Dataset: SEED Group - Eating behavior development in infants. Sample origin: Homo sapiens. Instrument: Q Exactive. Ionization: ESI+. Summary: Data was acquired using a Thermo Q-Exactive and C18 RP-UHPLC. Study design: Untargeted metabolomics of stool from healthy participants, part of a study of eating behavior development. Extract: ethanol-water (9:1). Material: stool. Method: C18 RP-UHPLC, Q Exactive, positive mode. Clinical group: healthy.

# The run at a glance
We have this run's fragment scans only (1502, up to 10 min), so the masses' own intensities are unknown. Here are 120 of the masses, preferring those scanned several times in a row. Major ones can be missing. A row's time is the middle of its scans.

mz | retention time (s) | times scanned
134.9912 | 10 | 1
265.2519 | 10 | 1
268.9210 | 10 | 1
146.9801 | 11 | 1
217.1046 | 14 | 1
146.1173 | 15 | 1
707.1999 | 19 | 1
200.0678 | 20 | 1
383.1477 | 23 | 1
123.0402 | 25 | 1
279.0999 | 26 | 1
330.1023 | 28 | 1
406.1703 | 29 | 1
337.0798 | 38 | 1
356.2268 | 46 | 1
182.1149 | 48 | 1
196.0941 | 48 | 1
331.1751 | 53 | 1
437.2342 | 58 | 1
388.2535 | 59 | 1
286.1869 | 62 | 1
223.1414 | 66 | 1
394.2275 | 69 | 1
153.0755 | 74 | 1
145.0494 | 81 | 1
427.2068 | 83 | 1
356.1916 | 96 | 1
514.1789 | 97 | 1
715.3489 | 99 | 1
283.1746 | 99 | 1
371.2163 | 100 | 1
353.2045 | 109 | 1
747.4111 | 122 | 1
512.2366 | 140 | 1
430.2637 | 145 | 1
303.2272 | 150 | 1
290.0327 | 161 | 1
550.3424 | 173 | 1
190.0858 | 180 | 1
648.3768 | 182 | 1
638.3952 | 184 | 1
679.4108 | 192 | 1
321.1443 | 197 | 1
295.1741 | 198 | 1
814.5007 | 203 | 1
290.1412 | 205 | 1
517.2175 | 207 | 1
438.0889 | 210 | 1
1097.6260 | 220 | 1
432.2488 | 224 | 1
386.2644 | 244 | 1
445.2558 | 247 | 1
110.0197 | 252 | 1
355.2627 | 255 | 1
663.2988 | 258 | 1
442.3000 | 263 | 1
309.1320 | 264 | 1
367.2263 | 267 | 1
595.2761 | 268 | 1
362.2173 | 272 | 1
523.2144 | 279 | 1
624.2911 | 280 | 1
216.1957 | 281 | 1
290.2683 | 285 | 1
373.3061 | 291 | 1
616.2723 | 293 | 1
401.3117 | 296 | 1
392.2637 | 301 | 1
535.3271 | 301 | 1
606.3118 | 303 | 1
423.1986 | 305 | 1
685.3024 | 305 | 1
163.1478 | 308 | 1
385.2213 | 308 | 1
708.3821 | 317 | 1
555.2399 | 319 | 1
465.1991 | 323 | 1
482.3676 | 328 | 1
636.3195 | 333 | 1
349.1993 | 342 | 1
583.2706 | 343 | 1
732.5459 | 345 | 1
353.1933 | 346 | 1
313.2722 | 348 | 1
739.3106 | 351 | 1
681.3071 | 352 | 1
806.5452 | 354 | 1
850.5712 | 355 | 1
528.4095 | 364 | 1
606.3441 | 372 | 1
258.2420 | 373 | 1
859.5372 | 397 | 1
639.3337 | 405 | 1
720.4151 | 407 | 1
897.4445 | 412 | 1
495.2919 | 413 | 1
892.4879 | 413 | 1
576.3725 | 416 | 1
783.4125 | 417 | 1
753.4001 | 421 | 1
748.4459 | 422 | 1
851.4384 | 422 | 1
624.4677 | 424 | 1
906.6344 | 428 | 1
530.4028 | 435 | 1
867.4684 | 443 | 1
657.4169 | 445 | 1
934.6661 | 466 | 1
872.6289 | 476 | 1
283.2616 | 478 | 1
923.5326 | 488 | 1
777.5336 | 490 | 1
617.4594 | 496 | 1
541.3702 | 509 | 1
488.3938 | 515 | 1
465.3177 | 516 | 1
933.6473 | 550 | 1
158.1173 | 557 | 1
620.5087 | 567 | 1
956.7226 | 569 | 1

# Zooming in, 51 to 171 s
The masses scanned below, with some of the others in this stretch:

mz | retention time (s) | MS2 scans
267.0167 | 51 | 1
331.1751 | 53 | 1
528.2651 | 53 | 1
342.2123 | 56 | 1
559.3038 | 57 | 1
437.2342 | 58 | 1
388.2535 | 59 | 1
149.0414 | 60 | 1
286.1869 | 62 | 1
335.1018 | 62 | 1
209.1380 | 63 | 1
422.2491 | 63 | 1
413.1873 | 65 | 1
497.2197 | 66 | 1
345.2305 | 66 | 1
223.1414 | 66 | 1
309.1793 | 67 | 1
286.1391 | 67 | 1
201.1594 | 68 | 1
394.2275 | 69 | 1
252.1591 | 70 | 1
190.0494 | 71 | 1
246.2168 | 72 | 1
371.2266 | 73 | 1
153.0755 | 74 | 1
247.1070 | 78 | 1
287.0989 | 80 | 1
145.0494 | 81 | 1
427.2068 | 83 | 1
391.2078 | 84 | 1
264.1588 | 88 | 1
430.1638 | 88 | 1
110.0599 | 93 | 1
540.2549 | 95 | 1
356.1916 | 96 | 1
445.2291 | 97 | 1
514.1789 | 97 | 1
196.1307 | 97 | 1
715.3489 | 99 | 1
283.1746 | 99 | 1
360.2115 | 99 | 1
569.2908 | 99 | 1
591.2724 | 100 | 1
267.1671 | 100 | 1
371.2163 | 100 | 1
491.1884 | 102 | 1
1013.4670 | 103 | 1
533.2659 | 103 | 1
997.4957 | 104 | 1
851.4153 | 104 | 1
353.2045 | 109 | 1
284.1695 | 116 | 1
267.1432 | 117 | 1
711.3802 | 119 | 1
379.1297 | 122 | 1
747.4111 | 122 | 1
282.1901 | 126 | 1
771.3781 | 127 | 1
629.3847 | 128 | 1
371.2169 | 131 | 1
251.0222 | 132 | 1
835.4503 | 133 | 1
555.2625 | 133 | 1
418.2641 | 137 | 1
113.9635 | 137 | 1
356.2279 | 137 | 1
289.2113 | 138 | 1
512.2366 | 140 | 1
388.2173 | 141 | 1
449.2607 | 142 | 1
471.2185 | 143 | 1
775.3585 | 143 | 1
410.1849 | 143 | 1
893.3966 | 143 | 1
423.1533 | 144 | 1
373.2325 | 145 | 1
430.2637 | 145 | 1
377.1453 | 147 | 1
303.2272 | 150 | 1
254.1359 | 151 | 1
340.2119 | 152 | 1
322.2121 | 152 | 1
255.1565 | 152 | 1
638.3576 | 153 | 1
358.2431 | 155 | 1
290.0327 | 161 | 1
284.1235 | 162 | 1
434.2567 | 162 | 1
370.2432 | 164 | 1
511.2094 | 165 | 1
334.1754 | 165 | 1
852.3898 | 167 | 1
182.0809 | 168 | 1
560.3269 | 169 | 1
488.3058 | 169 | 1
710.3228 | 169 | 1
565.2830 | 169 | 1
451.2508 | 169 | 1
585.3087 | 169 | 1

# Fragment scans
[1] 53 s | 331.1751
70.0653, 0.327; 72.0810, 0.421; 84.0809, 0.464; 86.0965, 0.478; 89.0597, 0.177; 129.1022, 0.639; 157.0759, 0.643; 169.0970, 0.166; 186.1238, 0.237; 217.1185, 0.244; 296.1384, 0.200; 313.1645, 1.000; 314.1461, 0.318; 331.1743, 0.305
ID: Likely formula C17H22N4O3 ([M+H]+, ion C17H23N4O3+). Estimated probability 0.76.
Peak assignments:
- m/z 70.0653 C4H8N+
- m/z 72.0810 C4H10N+
- m/z 84.0809 C5H10N+
- m/z 86.0965 C5H12N+
- m/z 129.1022 C6H13N2O+
- m/z 157.0759 C10H9N2+
- m/z 169.0970 C8H13N2O2+
- m/z 186.1238 C8H16N3O2+
- m/z 296.1384 C17H18N3O2+ (loss of H2O + NH3)
- m/z 313.1645 C17H21N4O2+ (loss of H2O)
- m/z 331.1743 precursor
Candidates for C17H22N4O3 [M+H]+, with the chance of each:
- NCCCCC1NC(=O)C2CC3(O)c4ccccc4NC3N2C1=O (in silico) (0.12)
- other (0.88)

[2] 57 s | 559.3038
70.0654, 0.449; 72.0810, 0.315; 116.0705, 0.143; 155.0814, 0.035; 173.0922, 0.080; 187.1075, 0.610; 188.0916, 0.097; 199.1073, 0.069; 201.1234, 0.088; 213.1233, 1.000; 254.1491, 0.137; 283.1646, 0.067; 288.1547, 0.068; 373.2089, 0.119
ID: By mass alone: 173.0922 C7H13N2O3+, 116.0705 C5H10NO2+, 72.0810 C4H10N+, 70.0654 C4H8N+. Often a marker: 70.0654 (proline immonium); isomers are possible. Formula: undetermined. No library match.

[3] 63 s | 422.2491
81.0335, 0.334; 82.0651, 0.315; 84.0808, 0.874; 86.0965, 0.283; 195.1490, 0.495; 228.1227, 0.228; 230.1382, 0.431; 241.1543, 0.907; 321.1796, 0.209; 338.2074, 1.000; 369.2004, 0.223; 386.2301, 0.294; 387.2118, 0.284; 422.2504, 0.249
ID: Likely formula C18H35N3O8 ([M+H]+, ion C18H36N3O8+). Estimated probability 0.89.
Peak assignments:
- m/z 81.0335 C5H5O+
- m/z 82.0651 C5H8N+
- m/z 84.0808 C5H10N+
- m/z 86.0965 C5H12N+
- m/z 195.1490 C11H19N2O+
- m/z 228.1227 C11H18NO4+
- m/z 230.1382 C11H20NO4+
- m/z 241.1543 C12H21N2O3+
- m/z 321.1796 C17H25N2O4+
- m/z 338.2074 C17H28N3O4+
- m/z 369.2004 C18H29N2O6+ (loss of 2 H2O + NH3)
- m/z 387.2118 C18H31N2O7+ (loss of H2O + NH3)
- m/z 422.2504 precursor

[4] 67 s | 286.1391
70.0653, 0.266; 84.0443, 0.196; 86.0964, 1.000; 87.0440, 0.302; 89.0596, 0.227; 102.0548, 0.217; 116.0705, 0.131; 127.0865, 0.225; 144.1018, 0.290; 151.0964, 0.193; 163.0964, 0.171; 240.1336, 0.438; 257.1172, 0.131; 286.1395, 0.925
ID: Likely formula C12H19N3O5 ([M+H]+, ion C12H20N3O5+). Estimated probability 0.75.
Peak assignments:
- m/z 70.0653 C4H8N+
- m/z 84.0443 C4H6NO+
- m/z 86.0964 C5H12N+
- m/z 87.0440 C4H7O2+
- m/z 89.0596 C4H9O2+
- m/z 102.0548 C4H8NO2+
- m/z 116.0705 C5H10NO2+
- m/z 127.0865 C6H11N2O+
- m/z 144.1018 C7H14NO2+
- m/z 151.0964 C6H15O4+
- m/z 163.0964 C7H15O4+
- m/z 240.1336 C11H18N3O3+ (loss of CH2O2)
- m/z 286.1395 precursor
Candidates for C12H19N3O5 [M+H]+, with the chance of each:
- Glycyl-prolyl-hydroxyproline, NCC(=O)N1CCCC1C(=O)N1CC(O)CC1C(=O)O (0.12)
- other (0.88)

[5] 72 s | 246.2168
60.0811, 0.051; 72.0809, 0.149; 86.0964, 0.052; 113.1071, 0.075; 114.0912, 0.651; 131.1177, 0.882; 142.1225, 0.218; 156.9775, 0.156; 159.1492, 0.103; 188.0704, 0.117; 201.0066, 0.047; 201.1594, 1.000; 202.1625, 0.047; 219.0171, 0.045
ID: The ion is C12H28N3O2+. Estimated probability 0.97.
Peak assignments:
- m/z 60.0811 C3H10N+
- m/z 72.0809 C4H10N+
- m/z 86.0964 C5H12N+
- m/z 113.1071 C6H13N2+
- m/z 114.0912 C6H12NO+
- m/z 131.1177 C6H15N2O+
- m/z 142.1225 C8H16NO+
- m/z 159.1492 C8H19N2O+ (loss of C4H9NO)
- m/z 201.1594 C10H21N2O2+ (loss of C2H7N)

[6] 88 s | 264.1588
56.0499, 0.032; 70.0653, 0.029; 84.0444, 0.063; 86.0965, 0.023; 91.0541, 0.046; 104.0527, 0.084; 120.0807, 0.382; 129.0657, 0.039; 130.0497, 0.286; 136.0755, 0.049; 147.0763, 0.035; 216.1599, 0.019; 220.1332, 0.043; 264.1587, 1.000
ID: The ion is C15H22NO3+. Estimated probability 0.99.
Peak assignments:
- m/z 56.0499 C3H6N+
- m/z 70.0653 C4H8N+
- m/z 84.0444 C4H6NO+
- m/z 86.0965 C5H12N+
- m/z 91.0541 C7H7+
- m/z 120.0807 C8H10N+
- m/z 130.0497 C5H8NO3+
- m/z 136.0755 C8H10NO+
- m/z 220.1332 C13H18NO2+ (loss of C2H4O)
- m/z 264.1587 precursor

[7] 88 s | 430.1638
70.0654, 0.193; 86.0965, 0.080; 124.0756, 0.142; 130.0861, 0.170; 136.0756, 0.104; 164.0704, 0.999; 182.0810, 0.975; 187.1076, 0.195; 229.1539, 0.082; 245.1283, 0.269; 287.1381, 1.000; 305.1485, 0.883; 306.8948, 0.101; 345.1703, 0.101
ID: By mass alone: 136.0756 C8H10NO+, 130.0861 C6H12NO2+, 124.0756 C7H10NO+, 86.0965 C5H12N+, 70.0654 C4H8N+. Often a marker: 70.0654 (proline immonium); isomers are possible. Ranked ion formulas (unconfirmed): C18H28N3O7S+, score 0.39. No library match.

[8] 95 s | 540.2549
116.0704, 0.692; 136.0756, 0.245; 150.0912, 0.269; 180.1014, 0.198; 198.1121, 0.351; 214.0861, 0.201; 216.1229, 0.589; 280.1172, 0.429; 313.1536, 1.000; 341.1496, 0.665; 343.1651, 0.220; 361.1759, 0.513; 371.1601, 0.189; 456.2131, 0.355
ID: Likely formula C25H37N3O10 ([M+H]+, ion C25H38N3O10+). Estimated probability 0.90.
Peak assignments:
- m/z 116.0704 C5H10NO2+
- m/z 136.0756 C8H10NO+
- m/z 150.0912 C9H12NO+
- m/z 180.1014 C10H14NO2+
- m/z 198.1121 C10H16NO3+
- m/z 214.0861 C13H12NO2+
- m/z 216.1229 C10H18NO4+
- m/z 280.1172 C14H18NO5+
- m/z 313.1536 C18H21N2O3+
- m/z 343.1651 C19H23N2O4+
- m/z 361.1759 C19H25N2O5+
- m/z 456.2131 C24H30N3O6+
Candidates for C25H37N3O10 [M+H]+, with the chance of each:
- CC(C)C(NCC(=O)C(O)C(O)C(O)CO)C(=O)NC(Cc1ccc(O)cc1)C(=O)N1CCCC1C(=O)O (in silico) (0.11)
- CC(C)C(NC(=O)C(Cc1ccc(O)cc1)NCC(=O)C(O)C(O)C(O)CO)C(=O)N1CCCC1C(=O)O (in silico) (0.06)
- other (0.83)

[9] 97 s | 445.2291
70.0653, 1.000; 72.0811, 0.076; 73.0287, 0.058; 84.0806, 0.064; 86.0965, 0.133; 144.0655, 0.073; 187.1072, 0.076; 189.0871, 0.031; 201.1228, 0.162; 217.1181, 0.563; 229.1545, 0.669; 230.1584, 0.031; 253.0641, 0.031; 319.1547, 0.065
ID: Likely formula C19H32N4O8 ([M+H]+, ion C19H33N4O8+). Estimated probability 0.92.
Peak assignments:
- m/z 70.0653 C4H8N+
- m/z 72.0811 C4H10N+
- m/z 73.0287 C3H5O2+
- m/z 84.0806 C5H10N+
- m/z 86.0965 C5H12N+
- m/z 144.0655 C6H10NO3+
- m/z 187.1072 C8H15N2O3+
- m/z 201.1228 C9H17N2O3+
- m/z 217.1181 C9H17N2O4+
- m/z 229.1545 C11H21N2O3+

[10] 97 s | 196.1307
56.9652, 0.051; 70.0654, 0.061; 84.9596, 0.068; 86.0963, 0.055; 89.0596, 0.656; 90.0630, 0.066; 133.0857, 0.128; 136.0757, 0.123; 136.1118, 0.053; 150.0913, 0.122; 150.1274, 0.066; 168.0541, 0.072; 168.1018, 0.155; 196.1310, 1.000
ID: Likely formula C9H19NO2 ([M+Na]+, ion C9H19NNaO2+). Estimated probability 0.92. Likely class: Fatty Acyls. Another ion of the same compound would help confirm this.
Peak assignments:
- m/z 70.0654 C4H8N+
- m/z 86.0963 C5H12N+
- m/z 136.1118 C9H14N+
- m/z 196.1310 precursor

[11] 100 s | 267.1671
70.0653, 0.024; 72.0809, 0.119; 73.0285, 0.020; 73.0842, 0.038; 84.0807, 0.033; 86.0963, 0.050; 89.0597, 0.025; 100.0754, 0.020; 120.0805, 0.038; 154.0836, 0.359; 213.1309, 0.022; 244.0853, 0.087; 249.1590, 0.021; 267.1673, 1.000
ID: Likely formula C12H24N2O3 ([M+Na]+, ion C12H24N2NaO3+). Estimated probability 0.93. Likely class: Carboxylic acids and derivatives.
Peak assignments:
- m/z 70.0653 C4H8N+
- m/z 72.0809 C4H10N+
- m/z 73.0285 C3H5O2+
- m/z 84.0807 C5H10N+
- m/z 86.0963 C5H12N+
- m/z 100.0754 C5H10NO+
- m/z 120.0805 C8H10N+
- m/z 154.0836 C6H13NNaO2+
- m/z 267.1673 precursor
Candidates for C12H24N2O3 [M+Na]+, with the chance of each:
- Leucylleucine, CC(C)CC(N)C(=O)NC(CC(C)C)C(=O)O (0.20)
- Isoleucylisoleucine, CCC(C)C(N)C(=O)NC(C(=O)O)C(C)CC (0.09)
- H-Ile-Leu-OH, CCC(C)C(N)C(=O)NC(CC(C)C)C(=O)O (0.07)
- H-Leu-Ile-OH, CCC(C)C(NC(=O)C(N)CC(C)C)C(=O)O (0.05)
- other (0.59)

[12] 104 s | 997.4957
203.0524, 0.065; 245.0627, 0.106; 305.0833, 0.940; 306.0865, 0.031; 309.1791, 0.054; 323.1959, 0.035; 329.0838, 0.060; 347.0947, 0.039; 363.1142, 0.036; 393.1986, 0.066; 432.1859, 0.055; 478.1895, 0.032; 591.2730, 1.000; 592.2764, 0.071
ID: Best ion formula, uncertain: C44H74N6NaO18+. Another ion of the same compound would help confirm this. Estimated probability 0.61.

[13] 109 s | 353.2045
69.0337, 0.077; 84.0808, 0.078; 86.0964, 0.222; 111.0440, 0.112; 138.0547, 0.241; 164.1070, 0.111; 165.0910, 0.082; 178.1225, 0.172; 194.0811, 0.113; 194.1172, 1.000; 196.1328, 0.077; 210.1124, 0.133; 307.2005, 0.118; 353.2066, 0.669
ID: Best ion formula, uncertain: C18H29N2O5+. Estimated probability 0.78.
Peak assignments:
- m/z 69.0337 C4H5O+
- m/z 84.0808 C5H10N+
- m/z 86.0964 C5H12N+
- m/z 111.0440 C6H7O2+
- m/z 138.0547 C7H8NO2+
- m/z 164.1070 C10H14NO+
- m/z 165.0910 C10H13O2+
- m/z 178.1225 C11H16NO+
- m/z 194.0811 C10H12NO3+
- m/z 194.1172 C11H16NO2+
- m/z 196.1328 C11H18NO2+
- m/z 210.1124 C11H16NO3+
- m/z 307.2005 C17H27N2O3+ (loss of CH2O2)
- m/z 353.2066 precursor

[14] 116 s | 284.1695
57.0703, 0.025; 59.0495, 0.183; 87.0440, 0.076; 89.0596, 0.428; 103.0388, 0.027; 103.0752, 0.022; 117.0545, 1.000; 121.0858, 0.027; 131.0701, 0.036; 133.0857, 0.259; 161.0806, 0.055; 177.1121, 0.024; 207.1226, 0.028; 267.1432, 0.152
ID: [M+NH4]+ of C11H22O7; best candidate, uncertain: COC(=O)COCCOCCOCCOCCO. Estimated probability 0.67.
Peak assignments:
- m/z 59.0495 C3H7O+
- m/z 87.0440 C4H7O2+
- m/z 89.0596 C4H9O2+
- m/z 117.0545 C5H9O3+
- m/z 267.1432 C11H23O7+ (loss of NH3)
Candidates for C11H22O7 [M+NH4]+, with the chance of each:
- COC(=O)COCCOCCOCCOCCO (0.67)
- other (0.33)

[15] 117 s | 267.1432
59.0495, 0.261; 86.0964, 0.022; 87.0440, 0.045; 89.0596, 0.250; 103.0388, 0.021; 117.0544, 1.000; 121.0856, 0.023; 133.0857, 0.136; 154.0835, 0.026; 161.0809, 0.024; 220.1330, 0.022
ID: Appears at about the same time as scan 14, and the two masses fit one molecule, C11H22O7, as [M+NH4]+ there and [M+H]+ here. The ion is then C11H23O7+.
Peak assignments:
- m/z 59.0495 C3H7O+
- m/z 87.0440 C4H7O2+
- m/z 89.0596 C4H9O2+
- m/z 103.0388 C4H7O3+
- m/z 117.0544 C5H9O3+
- m/z 161.0809 C7H13O4+

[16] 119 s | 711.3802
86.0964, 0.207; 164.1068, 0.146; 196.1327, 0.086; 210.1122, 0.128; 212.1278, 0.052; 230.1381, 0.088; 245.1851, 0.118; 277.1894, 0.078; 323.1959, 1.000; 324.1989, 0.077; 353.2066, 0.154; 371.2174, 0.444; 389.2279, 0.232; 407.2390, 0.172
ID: By mass alone: 164.1068 C10H14NO+, 86.0964 C5H12N+. Often a marker: 86.0964 (leucine or isoleucine immonium); isomers are possible. Formula: undetermined. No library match.

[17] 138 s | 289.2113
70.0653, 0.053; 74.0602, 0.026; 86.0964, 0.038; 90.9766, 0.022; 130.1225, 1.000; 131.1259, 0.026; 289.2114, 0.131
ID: Likely formula C14H28N2O4 ([M+H]+, ion C14H29N2O4+). Estimated probability 0.99.
Peak assignments:
- m/z 70.0653 C4H8N+
- m/z 130.1225 C7H16NO+
- m/z 289.2114 precursor

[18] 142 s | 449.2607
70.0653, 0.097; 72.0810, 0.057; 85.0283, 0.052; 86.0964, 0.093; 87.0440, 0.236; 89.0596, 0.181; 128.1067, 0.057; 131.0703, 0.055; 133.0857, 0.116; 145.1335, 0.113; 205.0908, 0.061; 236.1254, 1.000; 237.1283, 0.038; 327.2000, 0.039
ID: By mass alone: 145.1335 C7H17N2O+, 131.0703 C6H11O3+, 89.0596 C4H9O2+, 87.0440 C4H7O2+, 86.0964 C5H12N+, 85.0283 C4H5O2+, 72.0810 C4H10N+, 70.0653 C4H8N+. Often a marker: 89.0596 (polyethylene glycol unit); isomers are possible. Formula: undetermined. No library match.

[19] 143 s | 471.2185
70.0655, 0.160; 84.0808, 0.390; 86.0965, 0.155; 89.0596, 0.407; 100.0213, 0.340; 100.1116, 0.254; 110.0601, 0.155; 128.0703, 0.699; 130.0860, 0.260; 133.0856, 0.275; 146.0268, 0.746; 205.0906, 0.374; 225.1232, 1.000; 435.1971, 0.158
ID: Mass differences fit 2 H2O to 435.1971. By mass alone: 130.0860 C6H12NO2+, 128.0703 C6H10NO2+, 110.0601 C6H8NO+, 100.1116 C6H14N+, 89.0596 C4H9O2+, 86.0965 C5H12N+, 84.0808 C5H10N+, 70.0655 C4H8N+. Often a marker: 89.0596 (polyethylene glycol unit), 86.0965 (leucine or isoleucine immonium), 84.0808 (lysine or pipecolate immonium); isomers are possible. Formula: undetermined. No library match.

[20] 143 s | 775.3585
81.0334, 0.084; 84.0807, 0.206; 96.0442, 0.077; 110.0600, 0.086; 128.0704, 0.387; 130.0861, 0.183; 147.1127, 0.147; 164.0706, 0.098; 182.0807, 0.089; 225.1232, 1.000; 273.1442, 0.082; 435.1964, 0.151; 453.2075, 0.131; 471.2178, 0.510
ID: By mass alone: 147.1127 C6H15N2O2+, 130.0861 C6H12NO2+, 128.0704 C6H10NO2+, 110.0600 C6H8NO+, 96.0442 C5H6NO+, 84.0807 C5H10N+, 81.0334 C5H5O+. Often a marker: 84.0807 (lysine or pipecolate immonium); isomers are possible. Formula: undetermined. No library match.

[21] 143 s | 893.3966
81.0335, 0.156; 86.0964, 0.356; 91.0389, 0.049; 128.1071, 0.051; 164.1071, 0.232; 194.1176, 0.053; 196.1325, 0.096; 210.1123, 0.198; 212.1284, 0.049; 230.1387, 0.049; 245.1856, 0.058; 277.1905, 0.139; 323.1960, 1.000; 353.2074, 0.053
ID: By mass alone: 164.1071 C10H14NO+, 128.1071 C7H14NO+, 86.0964 C5H12N+, 81.0335 C5H5O+. Often a marker: 86.0964 (leucine or isoleucine immonium); isomers are possible. Formula: undetermined. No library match.

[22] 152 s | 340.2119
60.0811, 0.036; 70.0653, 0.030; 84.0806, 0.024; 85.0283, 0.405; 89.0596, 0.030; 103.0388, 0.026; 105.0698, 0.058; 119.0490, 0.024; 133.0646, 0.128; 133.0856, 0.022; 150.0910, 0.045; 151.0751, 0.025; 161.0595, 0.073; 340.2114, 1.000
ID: [M+H]+ of CAR 11:3;O, C18H29NO5 (rule-based lipid annotation). Only the carbons, unsaturation and extra oxygens of the chain are known.
Peak assignments:
- m/z 60.0811 C3H10N+
- m/z 70.0653 C4H8N+
- m/z 84.0806 C5H10N+
- m/z 85.0283 C4H5O2+
- m/z 103.0388 C4H7O3+
- m/z 105.0698 C8H9+
- m/z 119.0490 C8H7O+
- m/z 133.0646 C9H9O+
- m/z 150.0910 C9H12NO+
- m/z 151.0751 C9H11O2+
- m/z 161.0595 C10H9O2+
- m/z 340.2114 precursor

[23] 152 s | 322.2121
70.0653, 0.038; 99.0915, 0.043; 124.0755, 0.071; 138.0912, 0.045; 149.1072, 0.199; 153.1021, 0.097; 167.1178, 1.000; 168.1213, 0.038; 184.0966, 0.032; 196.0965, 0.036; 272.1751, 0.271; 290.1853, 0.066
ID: Likely formula C17H27N3O3 ([M+H]+, ion C17H28N3O3+). Estimated probability 0.79.
Peak assignments:
- m/z 99.0915 C5H11N2+
- m/z 124.0755 C7H10NO+
- m/z 138.0912 C8H12NO+
- m/z 149.1072 C9H13N2+
- m/z 153.1021 C8H13N2O+
- m/z 167.1178 C9H15N2O+
- m/z 272.1751 C16H22N3O+
- m/z 290.1853 C16H24N3O2+ (loss of CH4O)

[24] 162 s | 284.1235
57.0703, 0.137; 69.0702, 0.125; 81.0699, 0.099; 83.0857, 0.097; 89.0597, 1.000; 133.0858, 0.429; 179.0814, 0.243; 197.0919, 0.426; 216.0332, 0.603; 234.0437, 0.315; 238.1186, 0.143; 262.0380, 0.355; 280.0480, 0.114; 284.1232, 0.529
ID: Likely formula C12H17N3O5 ([M+H]+, ion C12H18N3O5+). Estimated probability 0.91. Likely class: Carboxylic acids and derivatives. A better scan would help confirm this.
Peak assignments:
- m/z 57.0703 C4H9+
- m/z 69.0702 C5H9+
- m/z 81.0699 C6H9+
- m/z 83.0857 C6H11+
- m/z 89.0597 C4H9O2+
- m/z 179.0814 C9H11N2O2+
- m/z 197.0919 C9H13N2O3+ (loss of C3H5NO2)
- m/z 238.1186 C11H16N3O3+ (loss of CH2O2)
- m/z 284.1232 precursor

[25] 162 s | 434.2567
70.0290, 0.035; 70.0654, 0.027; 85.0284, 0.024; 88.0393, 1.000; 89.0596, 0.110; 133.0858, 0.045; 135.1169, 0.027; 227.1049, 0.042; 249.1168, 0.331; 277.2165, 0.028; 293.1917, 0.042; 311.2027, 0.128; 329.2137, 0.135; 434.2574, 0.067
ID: By mass alone: 89.0596 C4H9O2+, 88.0393 C3H6NO2+. Formula: undetermined. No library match.

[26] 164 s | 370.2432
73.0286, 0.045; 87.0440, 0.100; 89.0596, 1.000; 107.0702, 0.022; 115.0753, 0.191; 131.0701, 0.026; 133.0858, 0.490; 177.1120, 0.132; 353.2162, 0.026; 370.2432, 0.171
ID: Likely formula C16H32O8 ([M+NH4]+, ion C16H36NO8+). Estimated probability 0.89.
Peak assignments:
- m/z 73.0286 C3H5O2+
- m/z 87.0440 C4H7O2+
- m/z 89.0596 C4H9O2+
- m/z 115.0753 C6H11O2+
- m/z 177.1120 C8H17O4+
- m/z 370.2432 precursor
Candidates, with the chance of each:
- 1,4,7,10,13,16,19,22-octaoxacyclotetracosane, C1COCCOCCOCCOCCOCCOCCOCCO1 as [M+NH4]+ (0.35)
- NCCOCCOCCOCCOCCOCCOCCOCCO as [M+H]+ (0.04)
- other (0.61)

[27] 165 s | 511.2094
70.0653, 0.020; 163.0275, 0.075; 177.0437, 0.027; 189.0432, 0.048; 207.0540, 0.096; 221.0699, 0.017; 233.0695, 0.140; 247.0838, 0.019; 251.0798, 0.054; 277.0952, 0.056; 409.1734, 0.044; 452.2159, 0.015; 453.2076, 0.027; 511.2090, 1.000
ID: By mass alone: 70.0653 C4H8N+. Formula: undetermined. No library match.

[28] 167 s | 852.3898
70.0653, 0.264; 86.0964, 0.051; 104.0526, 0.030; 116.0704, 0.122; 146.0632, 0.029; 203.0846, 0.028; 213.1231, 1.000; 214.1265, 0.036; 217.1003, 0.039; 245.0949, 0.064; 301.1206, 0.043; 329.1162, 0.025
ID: By mass alone: 116.0704 C5H10NO2+, 86.0964 C5H12N+, 70.0653 C4H8N+. Often a marker: 70.0653 (proline immonium); isomers are possible. Formula: undetermined. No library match.

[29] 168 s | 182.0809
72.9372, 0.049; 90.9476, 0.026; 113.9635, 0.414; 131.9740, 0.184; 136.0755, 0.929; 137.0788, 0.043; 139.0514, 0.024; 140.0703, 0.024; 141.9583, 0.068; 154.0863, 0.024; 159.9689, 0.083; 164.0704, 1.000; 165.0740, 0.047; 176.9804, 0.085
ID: Likely formula C9H11NO3 ([M+H]+, ion C9H12NO3+). Estimated probability 0.89.
Peak assignments:
- m/z 136.0755 C8H10NO+ (loss of CH2O2)
- m/z 164.0704 C9H10NO2+ (loss of H2O)

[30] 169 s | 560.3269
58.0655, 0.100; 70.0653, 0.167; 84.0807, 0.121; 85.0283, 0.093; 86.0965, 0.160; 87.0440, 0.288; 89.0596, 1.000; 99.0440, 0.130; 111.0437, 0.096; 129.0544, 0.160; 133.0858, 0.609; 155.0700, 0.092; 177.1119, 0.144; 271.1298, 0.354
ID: Likely formula C24H46O13 ([M+NH4]+, ion C24H50NO13+). Estimated probability 0.86.
Peak assignments:
- m/z 85.0283 C4H5O2+
- m/z 87.0440 C4H7O2+
- m/z 89.0596 C4H9O2+
- m/z 99.0440 C5H7O2+
- m/z 111.0437 C6H7O2+
- m/z 129.0544 C6H9O3+
- m/z 155.0700 C8H11O3+
- m/z 177.1119 C8H17O4+

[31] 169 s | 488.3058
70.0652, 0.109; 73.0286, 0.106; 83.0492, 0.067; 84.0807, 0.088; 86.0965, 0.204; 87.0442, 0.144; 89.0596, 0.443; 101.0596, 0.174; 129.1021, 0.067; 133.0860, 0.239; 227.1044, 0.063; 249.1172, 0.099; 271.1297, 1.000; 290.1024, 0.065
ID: The ion is C21H46NO11+. A better scan would help confirm this. Estimated probability 0.96.
Peak assignments:
- m/z 73.0286 C3H5O2+
- m/z 83.0492 C5H7O+
- m/z 87.0442 C4H7O2+
- m/z 89.0596 C4H9O2+
- m/z 101.0596 C5H9O2+

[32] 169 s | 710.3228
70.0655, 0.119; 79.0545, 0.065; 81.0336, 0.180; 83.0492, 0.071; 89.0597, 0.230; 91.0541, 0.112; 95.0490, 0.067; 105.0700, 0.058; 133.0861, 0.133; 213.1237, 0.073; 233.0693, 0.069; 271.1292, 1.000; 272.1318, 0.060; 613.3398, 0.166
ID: By mass alone: 105.0700 C8H9+, 95.0490 C6H7O+, 91.0541 C7H7+, 89.0597 C4H9O2+, 83.0492 C5H7O+, 81.0336 C5H5O+, 79.0545 C6H7+, 70.0655 C4H8N+. Often a marker: 89.0597 (polyethylene glycol unit); isomers are possible. Formula: undetermined. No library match.

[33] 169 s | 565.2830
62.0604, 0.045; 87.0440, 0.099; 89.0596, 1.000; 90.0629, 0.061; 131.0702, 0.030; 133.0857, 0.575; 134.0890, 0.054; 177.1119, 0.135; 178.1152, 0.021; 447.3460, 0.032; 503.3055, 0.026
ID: Appears at about the same time as scan 30, and the two masses fit one molecule, C24H46O13, as [M+NH4]+ there and [M+Na]+ here. So this ion is probably C24H46NaO13+.
Peak assignments:
- m/z 87.0440 C4H7O2+
- m/z 89.0596 C4H9O2+
- m/z 177.1119 C8H17O4+

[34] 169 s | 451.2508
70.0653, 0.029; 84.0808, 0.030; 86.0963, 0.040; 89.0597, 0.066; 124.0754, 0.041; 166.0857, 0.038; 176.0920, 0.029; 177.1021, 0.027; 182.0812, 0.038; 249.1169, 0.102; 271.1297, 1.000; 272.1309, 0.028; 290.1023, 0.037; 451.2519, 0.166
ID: The ion is C19H40NaO10+. Another ion of the same compound would help confirm this. Much of the strong signal is not assigned to this ion.

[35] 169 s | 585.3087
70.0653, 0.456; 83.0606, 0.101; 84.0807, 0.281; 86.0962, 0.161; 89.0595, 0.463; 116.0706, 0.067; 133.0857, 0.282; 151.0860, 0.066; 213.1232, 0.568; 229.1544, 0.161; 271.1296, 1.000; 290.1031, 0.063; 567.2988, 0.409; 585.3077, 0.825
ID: Mass differences fit H2O to 567.2988. By mass alone: 116.0706 C5H10NO2+, 89.0595 C4H9O2+, 86.0962 C5H12N+, 84.0807 C5H10N+, 83.0606 C4H7N2+, 70.0653 C4H8N+. Often a marker: 89.0595 (polyethylene glycol unit), 86.0962 (leucine or isoleucine immonium), 84.0807 (lysine or pipecolate immonium); isomers are possible. Formula: undetermined. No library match.

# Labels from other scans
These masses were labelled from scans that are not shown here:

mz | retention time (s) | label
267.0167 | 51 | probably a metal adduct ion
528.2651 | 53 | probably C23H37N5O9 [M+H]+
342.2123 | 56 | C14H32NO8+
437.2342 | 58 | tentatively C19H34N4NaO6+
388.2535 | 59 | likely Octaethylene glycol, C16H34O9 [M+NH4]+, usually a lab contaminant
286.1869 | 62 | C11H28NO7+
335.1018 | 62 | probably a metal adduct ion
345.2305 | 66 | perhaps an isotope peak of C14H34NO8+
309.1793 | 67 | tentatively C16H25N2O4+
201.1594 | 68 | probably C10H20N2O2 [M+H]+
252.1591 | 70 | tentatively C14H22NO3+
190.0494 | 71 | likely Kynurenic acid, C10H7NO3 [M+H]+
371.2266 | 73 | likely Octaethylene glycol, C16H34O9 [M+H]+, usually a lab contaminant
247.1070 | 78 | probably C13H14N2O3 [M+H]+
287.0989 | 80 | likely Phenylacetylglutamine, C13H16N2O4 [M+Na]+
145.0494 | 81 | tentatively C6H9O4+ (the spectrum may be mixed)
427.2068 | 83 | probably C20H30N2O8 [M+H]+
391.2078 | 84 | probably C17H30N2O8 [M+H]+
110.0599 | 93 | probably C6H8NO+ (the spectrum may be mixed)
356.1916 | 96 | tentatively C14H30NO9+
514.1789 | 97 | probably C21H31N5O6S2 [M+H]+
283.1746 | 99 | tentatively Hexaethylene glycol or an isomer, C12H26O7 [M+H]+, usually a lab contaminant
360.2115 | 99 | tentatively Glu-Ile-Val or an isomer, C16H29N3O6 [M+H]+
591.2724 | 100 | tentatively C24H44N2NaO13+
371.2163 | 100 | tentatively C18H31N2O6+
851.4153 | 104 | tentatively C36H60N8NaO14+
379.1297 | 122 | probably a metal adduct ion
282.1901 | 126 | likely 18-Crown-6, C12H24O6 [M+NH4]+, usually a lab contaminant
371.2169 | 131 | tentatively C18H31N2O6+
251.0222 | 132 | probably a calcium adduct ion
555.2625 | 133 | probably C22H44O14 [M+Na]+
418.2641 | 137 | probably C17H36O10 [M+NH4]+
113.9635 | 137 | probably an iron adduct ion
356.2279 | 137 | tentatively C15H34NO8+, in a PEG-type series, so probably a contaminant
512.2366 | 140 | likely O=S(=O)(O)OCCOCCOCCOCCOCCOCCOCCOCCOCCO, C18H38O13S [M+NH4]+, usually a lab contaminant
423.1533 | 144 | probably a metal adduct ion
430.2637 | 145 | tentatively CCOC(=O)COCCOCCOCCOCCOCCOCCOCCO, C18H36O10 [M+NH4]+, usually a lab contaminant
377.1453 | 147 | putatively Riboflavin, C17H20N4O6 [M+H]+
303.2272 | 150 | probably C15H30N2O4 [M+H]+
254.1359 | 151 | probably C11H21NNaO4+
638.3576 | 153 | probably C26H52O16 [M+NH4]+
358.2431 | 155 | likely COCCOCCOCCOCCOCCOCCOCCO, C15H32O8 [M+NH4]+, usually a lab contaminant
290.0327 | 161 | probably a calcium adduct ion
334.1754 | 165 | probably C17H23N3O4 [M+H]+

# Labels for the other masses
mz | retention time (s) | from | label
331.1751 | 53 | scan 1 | probably C17H22N4O3 [M+H]+
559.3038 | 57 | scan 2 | unknown
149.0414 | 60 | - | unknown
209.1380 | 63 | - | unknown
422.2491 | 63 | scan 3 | probably C18H35N3O8 [M+H]+
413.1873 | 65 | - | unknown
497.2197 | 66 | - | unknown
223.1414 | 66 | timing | probably [M+Na]+ of the molecule that gives 201.1594 (C10H20N2O2)
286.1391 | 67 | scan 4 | probably C12H19N3O5 [M+H]+
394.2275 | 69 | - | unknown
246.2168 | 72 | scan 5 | C12H28N3O2+
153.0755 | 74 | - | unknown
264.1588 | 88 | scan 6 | C15H22NO3+
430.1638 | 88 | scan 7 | unknown
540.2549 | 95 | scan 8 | probably C25H37N3O10 [M+H]+
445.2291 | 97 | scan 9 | probably C19H32N4O8 [M+H]+
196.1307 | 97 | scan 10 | probably C9H19NO2 [M+Na]+
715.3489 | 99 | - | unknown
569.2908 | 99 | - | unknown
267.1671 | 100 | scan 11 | probably C12H24N2O3 [M+Na]+
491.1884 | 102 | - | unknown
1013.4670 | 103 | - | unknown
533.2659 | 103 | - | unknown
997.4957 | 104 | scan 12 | tentatively C44H74N6NaO18+
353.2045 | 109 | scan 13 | tentatively C18H29N2O5+
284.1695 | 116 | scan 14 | tentatively COC(=O)COCCOCCOCCOCCO, C11H22O7 [M+NH4]+, usually a lab contaminant
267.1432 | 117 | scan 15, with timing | probably [M+H]+ of the molecule that gives 284.1695 (tentatively COC(=O)COCCOCCOCCOCCO), usually a lab contaminant
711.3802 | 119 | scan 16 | unknown
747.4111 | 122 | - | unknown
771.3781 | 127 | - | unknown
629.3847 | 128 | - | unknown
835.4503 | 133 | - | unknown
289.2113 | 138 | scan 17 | probably C14H28N2O4 [M+H]+
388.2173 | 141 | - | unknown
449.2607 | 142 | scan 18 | unknown
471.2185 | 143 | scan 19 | unknown
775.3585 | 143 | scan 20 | unknown
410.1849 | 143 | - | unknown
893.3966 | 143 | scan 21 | unknown
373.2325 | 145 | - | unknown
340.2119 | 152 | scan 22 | CAR 11:3;O, C18H29NO5 [M+H]+
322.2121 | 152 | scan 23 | probably C17H27N3O3 [M+H]+
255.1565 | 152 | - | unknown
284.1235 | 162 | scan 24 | probably C12H17N3O5 [M+H]+
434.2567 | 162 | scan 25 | unknown
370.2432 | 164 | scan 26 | probably C16H32O8 [M+NH4]+
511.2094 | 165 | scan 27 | unknown
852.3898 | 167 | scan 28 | unknown
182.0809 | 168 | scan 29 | probably C9H11NO3 [M+H]+
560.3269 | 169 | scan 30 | probably C24H46O13 [M+NH4]+
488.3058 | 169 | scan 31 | probably C21H46NO11+, in a PEG-type series, so probably a contaminant
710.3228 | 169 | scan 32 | unknown
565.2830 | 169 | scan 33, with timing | probably [M+Na]+ of the molecule that gives 560.3269 (C24H46O13)
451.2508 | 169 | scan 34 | probably C19H40NaO10+ (the spectrum may be mixed)
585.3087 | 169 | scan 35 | unknown

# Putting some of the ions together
- At 68 s, 2 masses probably come from one molecule, C10H20N2O2: 201.1594 [M+H]+ and 223.1414 [M+Na]+.
- At 116 s, 2 masses probably come from one molecule, tentatively COC(=O)COCCOCCOCCOCCO (C11H22O7), usually a lab contaminant: 284.1695 [M+NH4]+ and 267.1432 [M+H]+.
- At 169 s, 2 masses probably come from one molecule, C24H46O13: 560.3269 [M+NH4]+ and 565.2830 [M+Na]+.